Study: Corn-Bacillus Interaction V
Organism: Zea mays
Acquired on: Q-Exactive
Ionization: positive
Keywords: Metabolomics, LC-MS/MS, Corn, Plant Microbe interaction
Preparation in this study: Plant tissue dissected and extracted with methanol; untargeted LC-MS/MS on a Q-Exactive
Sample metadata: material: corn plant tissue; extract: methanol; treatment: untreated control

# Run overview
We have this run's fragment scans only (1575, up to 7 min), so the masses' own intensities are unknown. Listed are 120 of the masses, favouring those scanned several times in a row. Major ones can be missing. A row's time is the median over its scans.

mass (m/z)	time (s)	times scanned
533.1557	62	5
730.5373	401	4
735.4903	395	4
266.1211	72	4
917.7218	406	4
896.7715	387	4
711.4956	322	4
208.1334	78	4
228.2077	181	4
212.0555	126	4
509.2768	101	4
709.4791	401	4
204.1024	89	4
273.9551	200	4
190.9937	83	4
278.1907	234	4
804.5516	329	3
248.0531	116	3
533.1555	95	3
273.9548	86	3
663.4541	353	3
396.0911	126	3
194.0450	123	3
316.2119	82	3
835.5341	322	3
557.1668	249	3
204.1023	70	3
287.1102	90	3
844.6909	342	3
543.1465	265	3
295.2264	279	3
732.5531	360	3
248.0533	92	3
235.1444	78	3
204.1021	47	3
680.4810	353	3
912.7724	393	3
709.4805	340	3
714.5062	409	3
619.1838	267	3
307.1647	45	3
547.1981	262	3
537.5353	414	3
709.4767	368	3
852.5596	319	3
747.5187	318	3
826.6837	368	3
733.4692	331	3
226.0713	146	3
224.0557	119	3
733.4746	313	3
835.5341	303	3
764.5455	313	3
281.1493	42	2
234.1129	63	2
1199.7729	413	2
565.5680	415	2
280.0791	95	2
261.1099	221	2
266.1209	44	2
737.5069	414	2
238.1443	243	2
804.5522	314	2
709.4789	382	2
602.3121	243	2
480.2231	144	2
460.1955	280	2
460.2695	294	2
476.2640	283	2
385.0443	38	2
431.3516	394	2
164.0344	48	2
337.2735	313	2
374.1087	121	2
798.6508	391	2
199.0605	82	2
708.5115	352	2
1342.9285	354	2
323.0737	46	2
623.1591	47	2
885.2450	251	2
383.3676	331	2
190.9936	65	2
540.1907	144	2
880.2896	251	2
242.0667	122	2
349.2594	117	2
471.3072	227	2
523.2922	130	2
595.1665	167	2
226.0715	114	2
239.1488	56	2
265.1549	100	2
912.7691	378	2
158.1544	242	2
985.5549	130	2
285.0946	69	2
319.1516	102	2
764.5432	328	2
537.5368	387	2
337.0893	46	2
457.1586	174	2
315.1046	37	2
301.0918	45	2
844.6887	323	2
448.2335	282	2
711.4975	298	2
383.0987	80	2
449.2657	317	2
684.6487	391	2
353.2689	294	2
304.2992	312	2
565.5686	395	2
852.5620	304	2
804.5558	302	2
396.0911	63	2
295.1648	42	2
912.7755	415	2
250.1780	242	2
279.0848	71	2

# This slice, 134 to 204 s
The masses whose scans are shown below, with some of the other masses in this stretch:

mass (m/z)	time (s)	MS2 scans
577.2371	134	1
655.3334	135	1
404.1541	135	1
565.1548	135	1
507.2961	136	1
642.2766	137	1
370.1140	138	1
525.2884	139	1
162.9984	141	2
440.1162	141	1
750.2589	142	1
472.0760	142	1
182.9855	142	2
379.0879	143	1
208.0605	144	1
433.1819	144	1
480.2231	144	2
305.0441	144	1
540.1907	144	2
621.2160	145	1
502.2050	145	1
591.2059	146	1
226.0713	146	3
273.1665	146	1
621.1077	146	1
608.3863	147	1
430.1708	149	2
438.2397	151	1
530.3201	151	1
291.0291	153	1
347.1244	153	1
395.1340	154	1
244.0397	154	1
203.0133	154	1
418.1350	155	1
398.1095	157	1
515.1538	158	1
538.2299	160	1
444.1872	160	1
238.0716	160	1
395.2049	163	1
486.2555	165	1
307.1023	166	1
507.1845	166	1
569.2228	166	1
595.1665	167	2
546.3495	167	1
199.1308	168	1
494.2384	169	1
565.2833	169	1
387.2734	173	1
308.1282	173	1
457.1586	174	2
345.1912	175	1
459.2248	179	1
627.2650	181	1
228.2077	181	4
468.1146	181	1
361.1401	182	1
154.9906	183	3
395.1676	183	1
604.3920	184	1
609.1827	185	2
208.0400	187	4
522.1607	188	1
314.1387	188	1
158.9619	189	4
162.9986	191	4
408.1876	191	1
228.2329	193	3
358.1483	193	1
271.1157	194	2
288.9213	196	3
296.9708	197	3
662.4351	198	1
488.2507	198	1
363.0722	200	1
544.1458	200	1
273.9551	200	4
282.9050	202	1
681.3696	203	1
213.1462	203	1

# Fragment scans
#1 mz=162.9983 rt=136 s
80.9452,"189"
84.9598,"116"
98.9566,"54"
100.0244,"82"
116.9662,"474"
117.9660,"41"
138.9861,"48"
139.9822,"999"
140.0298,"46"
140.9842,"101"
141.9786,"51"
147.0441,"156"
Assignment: Likely inorganic or metal-containing ion. (p = 0.80)

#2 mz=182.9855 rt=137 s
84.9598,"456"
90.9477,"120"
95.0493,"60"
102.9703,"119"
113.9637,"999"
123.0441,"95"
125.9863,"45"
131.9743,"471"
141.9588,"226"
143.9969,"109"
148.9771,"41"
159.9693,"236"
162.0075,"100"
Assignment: Likely inorganic or metal-containing ion. (p = 0.80)

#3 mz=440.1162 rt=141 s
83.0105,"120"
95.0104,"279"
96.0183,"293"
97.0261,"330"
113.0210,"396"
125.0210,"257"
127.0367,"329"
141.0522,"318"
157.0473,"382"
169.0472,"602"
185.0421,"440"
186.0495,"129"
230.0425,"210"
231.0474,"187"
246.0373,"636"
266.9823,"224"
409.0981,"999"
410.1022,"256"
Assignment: Ion C17H23NNaO11+, likely [M+Na]+ of C17H23NO11; structure open. (p = 0.78).
Annotated peaks: 83.0105: C2H4NaO2+; 95.0104: C3H4NaO2+; 97.0261: C3H6NaO2+; 113.0210: C3H6NaO3+; 125.0210: C4H6NaO3+; 127.0367: C4H8NaO3+; 141.0522: C5H10NaO3+; 157.0473: C5H10NaO4+; 169.0472: C6H10NaO4+; 185.0421: C6H10NaO5+; 230.0425: C10H9NNaO4+; 231.0474: C7H12NaO7+; 246.0373: C10H9NNaO5+ (loss of C7H14O6); 409.0981: C16H20NNaO10+•
Chance of each structure for C17H23NO11 [M+Na]+: HDM2BOA-glucoside, COc1ccc2c(c1OC)OC(OC1OC(CO)C(O)C(O)C1O)C(=O)N2OC 0.44; not listed 0.56

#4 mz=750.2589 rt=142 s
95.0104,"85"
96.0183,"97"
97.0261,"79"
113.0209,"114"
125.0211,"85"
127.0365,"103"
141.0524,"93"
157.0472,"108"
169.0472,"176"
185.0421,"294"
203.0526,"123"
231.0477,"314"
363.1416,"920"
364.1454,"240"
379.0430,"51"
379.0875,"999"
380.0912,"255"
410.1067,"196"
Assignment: By mass alone: 96.0183 C3H2N3O+. Tentative formulas, best first: C33H45NNaO17+, score 0.18. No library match.

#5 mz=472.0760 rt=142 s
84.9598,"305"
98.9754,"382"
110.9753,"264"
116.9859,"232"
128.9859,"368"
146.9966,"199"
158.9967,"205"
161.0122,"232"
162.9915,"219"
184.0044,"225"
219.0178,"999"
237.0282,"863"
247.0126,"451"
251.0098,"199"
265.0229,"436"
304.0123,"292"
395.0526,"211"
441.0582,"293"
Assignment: Likely metal adduct ion. (p = 0.78)

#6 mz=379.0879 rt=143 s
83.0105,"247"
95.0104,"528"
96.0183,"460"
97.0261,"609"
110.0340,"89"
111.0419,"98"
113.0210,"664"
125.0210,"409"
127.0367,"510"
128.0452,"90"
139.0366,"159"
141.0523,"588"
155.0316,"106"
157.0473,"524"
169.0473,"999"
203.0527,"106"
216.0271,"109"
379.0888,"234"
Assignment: By mass alone: 110.0340 C4H4N3O+, 96.0183 C3H2N3O+. Formula: undetermined. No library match.

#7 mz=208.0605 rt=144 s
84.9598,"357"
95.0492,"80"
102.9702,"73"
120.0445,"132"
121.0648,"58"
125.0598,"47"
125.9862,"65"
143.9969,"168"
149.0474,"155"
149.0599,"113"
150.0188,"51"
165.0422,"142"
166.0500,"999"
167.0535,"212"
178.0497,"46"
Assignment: Ion formula probably C10H10NO4+. This scan alone may not settle the call. (p = 0.79).
Annotated peaks: 95.0492: C6H7O+ (loss of C4H3NO3); 120.0445: C7H6NO+ (loss of C3H4O3); 121.0648: C8H9O+ (loss of C2HNO3); 125.0598: C7H9O2+ (loss of C3HNO2); 149.0474: C8H7NO2+•; 149.0599: C9H9O2+ (loss of CHNO2); 150.0188: C7H4NO3+ (loss of C3H6O); 165.0422: C8H7NO3+•; 166.0500: C8H8NO3+ (loss of C2H2O); 178.0497: C9H8NO3+ (loss of CH2O)

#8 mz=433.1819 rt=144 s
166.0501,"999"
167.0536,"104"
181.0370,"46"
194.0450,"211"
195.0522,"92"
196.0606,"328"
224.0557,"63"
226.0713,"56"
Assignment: Ion C18H29N2O10+, likely [M+NH4]+ of C18H25NO10; structure open. (p = 0.81).
Annotated peaks: 166.0501: C8H8NO3+; 194.0450: C9H8NO4+; 196.0606: C9H10NO4+; 224.0557: C10H10NO5+; 226.0713: C10H12NO5+

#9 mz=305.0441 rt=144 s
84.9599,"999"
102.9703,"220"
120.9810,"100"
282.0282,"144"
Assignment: Likely inorganic or metal-containing ion. (p = 0.80)

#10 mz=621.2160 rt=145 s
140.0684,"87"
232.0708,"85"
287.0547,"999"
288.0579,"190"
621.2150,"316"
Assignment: Ion C28H38NaO14+, likely [M+Na]+ of C28H38O14; structure open. (p = 1.00).
Chance of each structure for C28H38O14 [M+Na]+: COc1cc(C(O)C(COC2OC(CO)C(O)C(O)C2O)Oc2c(OC)cc(CC=CO)cc2OC)cc(OC)c1O 0.10; COc1cc(C(OC2OC(CO)C(O)C(O)C2O)C(CO)Oc2c(OC)cc(C=CCO)cc2OC)cc(OC)c1O 0.09; COc1cc(C=CCO)cc(OC)c1OC(CO)C(O)c1cc(OC)c(OC2OC(CO)C(O)C(O)C2O)c(OC)c1 0.04; not listed 0.77

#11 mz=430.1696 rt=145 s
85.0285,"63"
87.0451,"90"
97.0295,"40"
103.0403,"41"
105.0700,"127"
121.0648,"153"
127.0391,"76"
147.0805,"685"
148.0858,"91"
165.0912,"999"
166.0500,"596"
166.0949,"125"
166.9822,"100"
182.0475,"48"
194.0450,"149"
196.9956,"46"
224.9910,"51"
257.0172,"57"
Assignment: Ion formula probably C19H28NO10+. This scan alone may not settle the call. (p = 0.80).
Annotated peaks: 85.0285: C4H5O2+; 87.0451: C4H7O2+; 97.0295: C5H5O2+; 105.0700: C8H9+; 121.0648: C8H9O+; 127.0391: C6H7O3+; 147.0805: C10H11O+; 165.0912: C10H13O2+; 166.0500: C8H8NO3+; 194.0450: C9H8NO4+

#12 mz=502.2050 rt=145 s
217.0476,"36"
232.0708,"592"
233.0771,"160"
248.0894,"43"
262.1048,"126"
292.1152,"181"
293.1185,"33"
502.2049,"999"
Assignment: Ion C24H33NNaO9+, likely [M+Na]+ of C24H33NO9; structure open. (p = 0.79).
Annotated peaks: 217.0476: C10H10NaO4+; 232.0708: C11H13NaO4+•; 248.0894: C11H15NNaO4+; 262.1048: C12H17NNaO4+; 292.1152: C13H19NNaO5+; 502.2049: C24H33NNaO9+ precursor
Chance of each structure for C24H33NO9 [M+Na]+: COc1cc(C(NCCO)C(CO)Oc2c(OC)cc(C=CCO)cc2OC)cc(OC)c1O (in silico) 0.20; not listed 0.80

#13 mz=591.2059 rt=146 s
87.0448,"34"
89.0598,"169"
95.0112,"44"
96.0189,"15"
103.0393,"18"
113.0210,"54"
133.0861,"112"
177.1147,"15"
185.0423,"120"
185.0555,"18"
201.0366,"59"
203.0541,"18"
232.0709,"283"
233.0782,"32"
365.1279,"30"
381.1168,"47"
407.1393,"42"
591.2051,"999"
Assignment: Ion C27H36NaO13+, likely [M+Na]+ of C27H36O13; structure open. (p = 0.99).
Annotated peaks: 87.0448: C4H7O2+; 89.0598: C4H9O2+; 95.0112: C3H4NaO2+; 103.0393: C4H7O3+; 113.0210: C3H6NaO3+; 133.0861: C6H13O3+; 185.0423: C6H10NaO5+; 201.0366: C6H10NaO6+; 232.0709: C11H13NaO4+•; 233.0782: C11H14NaO4+; 365.1279: C11H25O13+; 591.2051: C27H36NaO13+ precursor
Chance of each structure for C27H36O13 [M+Na]+: Citrusin B, COc1cc(C(O)C(CO)Oc2c(OC)cc(C=CCO)cc2OC)ccc1OC1OC(CO)C(O)C(O)C1O 0.06; COc1cc(C(O)C(COC2OC(CO)C(O)C(O)C2O)Oc2c(OC)cc(C=CCO)cc2OC)ccc1O 0.05; Guaiacylglycerol beta-sinapyl ether 7-O-glucoside, COc1cc(C(OC2OC(CO)C(O)C(O)C2O)C(CO)Oc2c(OC)cc(C=CCO)cc2OC)ccc1O 0.05; not listed 0.84

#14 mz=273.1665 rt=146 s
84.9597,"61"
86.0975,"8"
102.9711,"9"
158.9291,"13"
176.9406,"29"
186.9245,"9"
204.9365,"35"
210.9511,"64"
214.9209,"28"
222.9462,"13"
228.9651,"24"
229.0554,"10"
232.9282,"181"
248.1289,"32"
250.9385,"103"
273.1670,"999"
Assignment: Likely inorganic or metal-containing ion. (p = 0.80)

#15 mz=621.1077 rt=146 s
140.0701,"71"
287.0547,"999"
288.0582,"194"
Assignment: Ion C27H25O17+, likely [M]+ of C27H25O17; structure open. (p = 0.82).
Annotated peaks: 287.0547: C15H11O6+
Chance of each structure for C27H25O17 [M]+: Cyanidin 3-(3'',6''-dimalonylglucoside), O=C(O)CC(=O)OCC1OC(Oc2cc3c(O)cc(O)cc3[o+]c2-c2ccc(O)c(O)c2)C(O)C(OC(=O)CC(=O)O)C1O 0.09; O=C(O)CC(=O)OC1OC(CO)C(Oc2cc3c(O)cc(O)cc3[o+]c2-c2ccc(O)c(O)c2)C(O)C1OC(=O)CC(=O)O 0.07; not listed 0.84

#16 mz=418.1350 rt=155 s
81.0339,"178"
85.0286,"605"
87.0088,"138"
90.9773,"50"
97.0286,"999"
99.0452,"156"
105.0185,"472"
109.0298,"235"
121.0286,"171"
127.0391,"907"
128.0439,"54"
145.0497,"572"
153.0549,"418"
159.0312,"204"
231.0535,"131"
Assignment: Ion formula C17H24NO11+; adduct and structure open. (p = 1.00). Class: Organooxygen compounds.
Annotated peaks: 81.0339: C5H5O+; 85.0286: C4H5O2+; 87.0088: C3H3O3+; 97.0286: C5H5O2+; 99.0452: C5H7O2+; 105.0185: C3H5O4+; 121.0286: C7H5O2+; 127.0391: C6H7O3+; 145.0497: C6H9O4+; 153.0549: C8H9O3+; 159.0312: C9H5NO2+•

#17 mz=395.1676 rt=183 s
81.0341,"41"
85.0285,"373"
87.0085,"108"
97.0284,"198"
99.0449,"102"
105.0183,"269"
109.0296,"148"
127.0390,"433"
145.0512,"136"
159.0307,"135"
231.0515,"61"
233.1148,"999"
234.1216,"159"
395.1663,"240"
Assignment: Ion formula probably C18H28NaO8+. (p = 0.51).
Annotated peaks: 81.0341: C5H5O+; 85.0285: C4H5O2+; 87.0085: C3H3O3+; 97.0284: C5H5O2+; 99.0449: C5H7O2+; 105.0183: C3H5O4+; 127.0390: C6H7O3+; 231.0515: C9H11O7+ (loss of C9H17NaO); 233.1148: C12H18NaO3+ (loss of C6H10O5); 395.1663: C18H28NaO8+ precursor

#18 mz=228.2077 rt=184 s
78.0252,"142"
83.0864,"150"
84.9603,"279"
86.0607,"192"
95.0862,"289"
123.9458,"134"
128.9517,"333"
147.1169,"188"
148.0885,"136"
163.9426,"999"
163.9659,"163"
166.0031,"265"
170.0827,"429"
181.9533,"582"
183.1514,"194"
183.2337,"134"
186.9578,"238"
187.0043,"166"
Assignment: Ion formula probably C12H26N3O+. This scan alone may not settle the call.

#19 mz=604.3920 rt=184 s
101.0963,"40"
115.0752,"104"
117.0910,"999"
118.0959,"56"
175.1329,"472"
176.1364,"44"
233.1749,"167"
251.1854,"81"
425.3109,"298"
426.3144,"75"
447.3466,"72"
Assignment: Ion C27H58NO13+, likely [M+NH4]+ of C27H54O13; structure open. (p = 0.82).
Annotated peaks: 101.0963: C6H13O+; 115.0752: C6H11O2+; 117.0910: C6H13O2+; 175.1329: C9H19O3+; 233.1749: C12H25O4+; 251.1854: C12H27O5+; 425.3109: C21H45O8+ (loss of C6H13NO5)
Chance of each structure for C27H54O13 [M+NH4]+: CC(O)COC(C)COC(C)COC(C)COC(C)COC(C)COC(C)COC1OC(CO)C(O)C(O)C1O (in silico) 0.14; CC(CO)OCC(C)OCC(C)OCC(C)OCC(C)OCC(C)OCC(C)OC1OC(CO)C(O)C(O)C1O (in silico) 0.04; not listed 0.82

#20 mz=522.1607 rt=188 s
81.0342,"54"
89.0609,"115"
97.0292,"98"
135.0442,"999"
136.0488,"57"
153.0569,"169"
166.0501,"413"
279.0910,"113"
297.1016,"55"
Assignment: By mass alone: 97.0292 C5H5O2+, 89.0609 C4H9O2+, 81.0342 C5H5O+. Formula: undetermined. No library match.

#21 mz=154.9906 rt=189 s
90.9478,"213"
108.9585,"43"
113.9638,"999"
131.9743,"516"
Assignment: Likely inorganic or metal-containing ion. (p = 0.80)

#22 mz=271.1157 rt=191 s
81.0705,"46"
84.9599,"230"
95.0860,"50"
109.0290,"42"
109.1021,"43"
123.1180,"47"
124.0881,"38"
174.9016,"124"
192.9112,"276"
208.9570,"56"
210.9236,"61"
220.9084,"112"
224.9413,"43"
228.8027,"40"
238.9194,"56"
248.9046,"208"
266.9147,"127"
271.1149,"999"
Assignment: Likely inorganic or metal-containing ion. (p = 0.80)

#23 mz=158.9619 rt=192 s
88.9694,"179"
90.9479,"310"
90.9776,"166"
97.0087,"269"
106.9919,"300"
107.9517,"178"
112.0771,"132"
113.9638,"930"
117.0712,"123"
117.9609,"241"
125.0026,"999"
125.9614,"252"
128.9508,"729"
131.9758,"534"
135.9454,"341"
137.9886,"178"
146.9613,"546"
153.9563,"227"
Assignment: Likely salt cluster ion. (p = 0.80)

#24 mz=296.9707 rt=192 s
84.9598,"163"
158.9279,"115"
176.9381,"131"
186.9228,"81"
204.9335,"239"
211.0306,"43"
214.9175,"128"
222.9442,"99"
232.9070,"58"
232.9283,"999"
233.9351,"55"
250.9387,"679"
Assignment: Likely inorganic or metal-containing ion. (p = 0.80)

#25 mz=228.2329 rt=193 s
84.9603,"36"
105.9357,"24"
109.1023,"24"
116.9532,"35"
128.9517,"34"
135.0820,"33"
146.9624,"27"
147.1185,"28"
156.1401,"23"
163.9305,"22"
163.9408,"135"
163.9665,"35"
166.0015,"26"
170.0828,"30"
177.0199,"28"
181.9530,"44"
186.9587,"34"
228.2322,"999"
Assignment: Likely inorganic or metal-containing ion. (p = 0.80)

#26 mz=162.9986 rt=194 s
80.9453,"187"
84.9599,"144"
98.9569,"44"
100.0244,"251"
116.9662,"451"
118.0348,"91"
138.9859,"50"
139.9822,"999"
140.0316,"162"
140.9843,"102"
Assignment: Likely inorganic or metal-containing ion. (p = 0.80)

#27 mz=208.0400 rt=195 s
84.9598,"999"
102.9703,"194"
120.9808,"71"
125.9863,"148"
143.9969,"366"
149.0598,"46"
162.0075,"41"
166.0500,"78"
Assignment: Likely calcium adduct ion: CaC7H10N3O2+. (p = 0.80)

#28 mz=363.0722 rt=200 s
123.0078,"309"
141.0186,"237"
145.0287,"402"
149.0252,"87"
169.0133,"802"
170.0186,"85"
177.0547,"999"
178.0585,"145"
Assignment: Ion C17H15O9+, likely [M+H]+ of C17H14O9; structure open. (p = 0.81).
Annotated peaks: 141.0186: C6H5O4+; 145.0287: C9H5O2+; 169.0133: C7H5O5+ (loss of C10H10O4); 177.0547: C10H9O3+ (loss of C7H6O6)

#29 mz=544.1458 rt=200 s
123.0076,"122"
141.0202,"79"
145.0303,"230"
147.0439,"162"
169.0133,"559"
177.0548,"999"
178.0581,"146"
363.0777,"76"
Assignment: Ion C26H26NO12+, likely [M+NH4]+ of C26H22O12; structure open. (p = 0.74).
Annotated peaks: 147.0439: C9H7O2+; 169.0133: C7H5O5+; 177.0548: C10H9O3+

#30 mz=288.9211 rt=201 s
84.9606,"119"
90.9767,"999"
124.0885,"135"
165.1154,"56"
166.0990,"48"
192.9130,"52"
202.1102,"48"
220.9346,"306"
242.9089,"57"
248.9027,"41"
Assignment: Likely inorganic or metal-containing ion. (p = 0.80)

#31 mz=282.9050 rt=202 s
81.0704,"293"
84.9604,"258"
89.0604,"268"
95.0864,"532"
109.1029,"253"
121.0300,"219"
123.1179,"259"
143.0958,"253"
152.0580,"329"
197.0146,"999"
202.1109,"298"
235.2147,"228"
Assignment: By mass alone: 81.0704 C6H9+. Formula: undetermined. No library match.

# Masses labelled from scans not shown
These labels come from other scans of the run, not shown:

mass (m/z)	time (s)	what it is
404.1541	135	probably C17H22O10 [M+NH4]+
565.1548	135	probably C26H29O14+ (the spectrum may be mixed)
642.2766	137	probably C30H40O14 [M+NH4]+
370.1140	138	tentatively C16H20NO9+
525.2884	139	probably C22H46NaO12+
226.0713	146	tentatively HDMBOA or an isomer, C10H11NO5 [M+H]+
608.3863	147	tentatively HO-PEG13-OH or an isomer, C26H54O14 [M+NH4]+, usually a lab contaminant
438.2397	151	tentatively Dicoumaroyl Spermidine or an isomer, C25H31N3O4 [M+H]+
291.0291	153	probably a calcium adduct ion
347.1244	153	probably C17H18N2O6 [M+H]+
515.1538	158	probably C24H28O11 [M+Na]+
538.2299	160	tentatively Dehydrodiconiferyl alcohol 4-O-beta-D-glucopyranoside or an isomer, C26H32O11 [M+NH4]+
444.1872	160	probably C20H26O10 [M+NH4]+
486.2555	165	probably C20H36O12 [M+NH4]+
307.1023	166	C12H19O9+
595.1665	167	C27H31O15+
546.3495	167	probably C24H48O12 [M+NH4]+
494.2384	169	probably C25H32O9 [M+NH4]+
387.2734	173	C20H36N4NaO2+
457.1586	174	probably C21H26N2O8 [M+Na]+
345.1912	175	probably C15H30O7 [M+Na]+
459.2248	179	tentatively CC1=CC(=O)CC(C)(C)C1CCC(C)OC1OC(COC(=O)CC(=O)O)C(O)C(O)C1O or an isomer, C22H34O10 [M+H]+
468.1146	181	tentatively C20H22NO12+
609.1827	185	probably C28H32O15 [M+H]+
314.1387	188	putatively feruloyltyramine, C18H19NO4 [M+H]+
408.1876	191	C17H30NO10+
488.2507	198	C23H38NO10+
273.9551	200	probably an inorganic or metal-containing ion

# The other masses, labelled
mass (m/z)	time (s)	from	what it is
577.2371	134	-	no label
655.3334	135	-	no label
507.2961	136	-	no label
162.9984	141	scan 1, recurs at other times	probably an inorganic or metal-containing ion (perhaps background, or a peak's tail)
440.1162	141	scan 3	probably C17H23NO11 [M+Na]+
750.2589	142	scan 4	no label
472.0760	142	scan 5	probably a metal adduct ion
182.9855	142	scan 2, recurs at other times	probably an inorganic or metal-containing ion (perhaps background, or a peak's tail)
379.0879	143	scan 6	no label
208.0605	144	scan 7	tentatively C10H10NO4+
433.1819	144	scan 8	probably C18H25NO10 [M+NH4]+
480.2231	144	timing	probably [M+H]+ of the molecule that gives 502.2050 (C24H33NO9)
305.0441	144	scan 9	probably an inorganic or metal-containing ion
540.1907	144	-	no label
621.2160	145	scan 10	probably C28H38O14 [M+Na]+
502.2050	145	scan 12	probably C24H33NO9 [M+Na]+
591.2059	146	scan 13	probably C27H36O13 [M+Na]+
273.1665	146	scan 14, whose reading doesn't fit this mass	no label
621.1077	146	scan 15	probably C27H25O17 [M]+
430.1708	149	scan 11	tentatively C19H28NO10+
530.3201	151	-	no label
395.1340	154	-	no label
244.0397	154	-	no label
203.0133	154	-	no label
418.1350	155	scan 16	C17H24NO11+
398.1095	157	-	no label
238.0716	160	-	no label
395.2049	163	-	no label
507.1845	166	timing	probably [M+K]+ of the molecule that gives 486.2555 (C20H36O12)
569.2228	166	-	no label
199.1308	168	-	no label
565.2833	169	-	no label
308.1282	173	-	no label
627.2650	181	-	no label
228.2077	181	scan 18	tentatively C12H26N3O+
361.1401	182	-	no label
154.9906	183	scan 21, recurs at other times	probably an inorganic or metal-containing ion (perhaps background, or a peak's tail)
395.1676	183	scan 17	tentatively C18H28NaO8+
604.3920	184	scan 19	probably C27H54O13 [M+NH4]+
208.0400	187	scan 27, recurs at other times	probably a calcium adduct ion (perhaps background, or a peak's tail)
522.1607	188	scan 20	no label
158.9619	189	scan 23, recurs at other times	probably a salt cluster ion (perhaps background, or a peak's tail)
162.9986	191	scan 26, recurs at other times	probably an inorganic or metal-containing ion (perhaps background, or a peak's tail)
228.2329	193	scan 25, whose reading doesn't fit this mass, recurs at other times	no label (perhaps background, or a peak's tail)
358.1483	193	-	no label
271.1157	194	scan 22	probably an inorganic or metal-containing ion
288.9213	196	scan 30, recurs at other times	probably an inorganic or metal-containing ion (perhaps background, or a peak's tail)
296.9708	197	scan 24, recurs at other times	probably an inorganic or metal-containing ion (perhaps background, or a peak's tail)
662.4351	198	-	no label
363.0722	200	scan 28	probably C17H14O9 [M+H]+
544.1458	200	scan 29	probably C26H22O12 [M+NH4]+
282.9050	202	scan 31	no label
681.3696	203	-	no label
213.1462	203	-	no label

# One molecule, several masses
- At 145 s, 2 masses probably come from one molecule, C24H33NO9: 502.2050 [M+Na]+ and 480.2231 [M+H]+.
- At 165 s, 2 masses probably come from one molecule, C20H36O12: 486.2555 [M+NH4]+ and 507.1845 [M+K]+.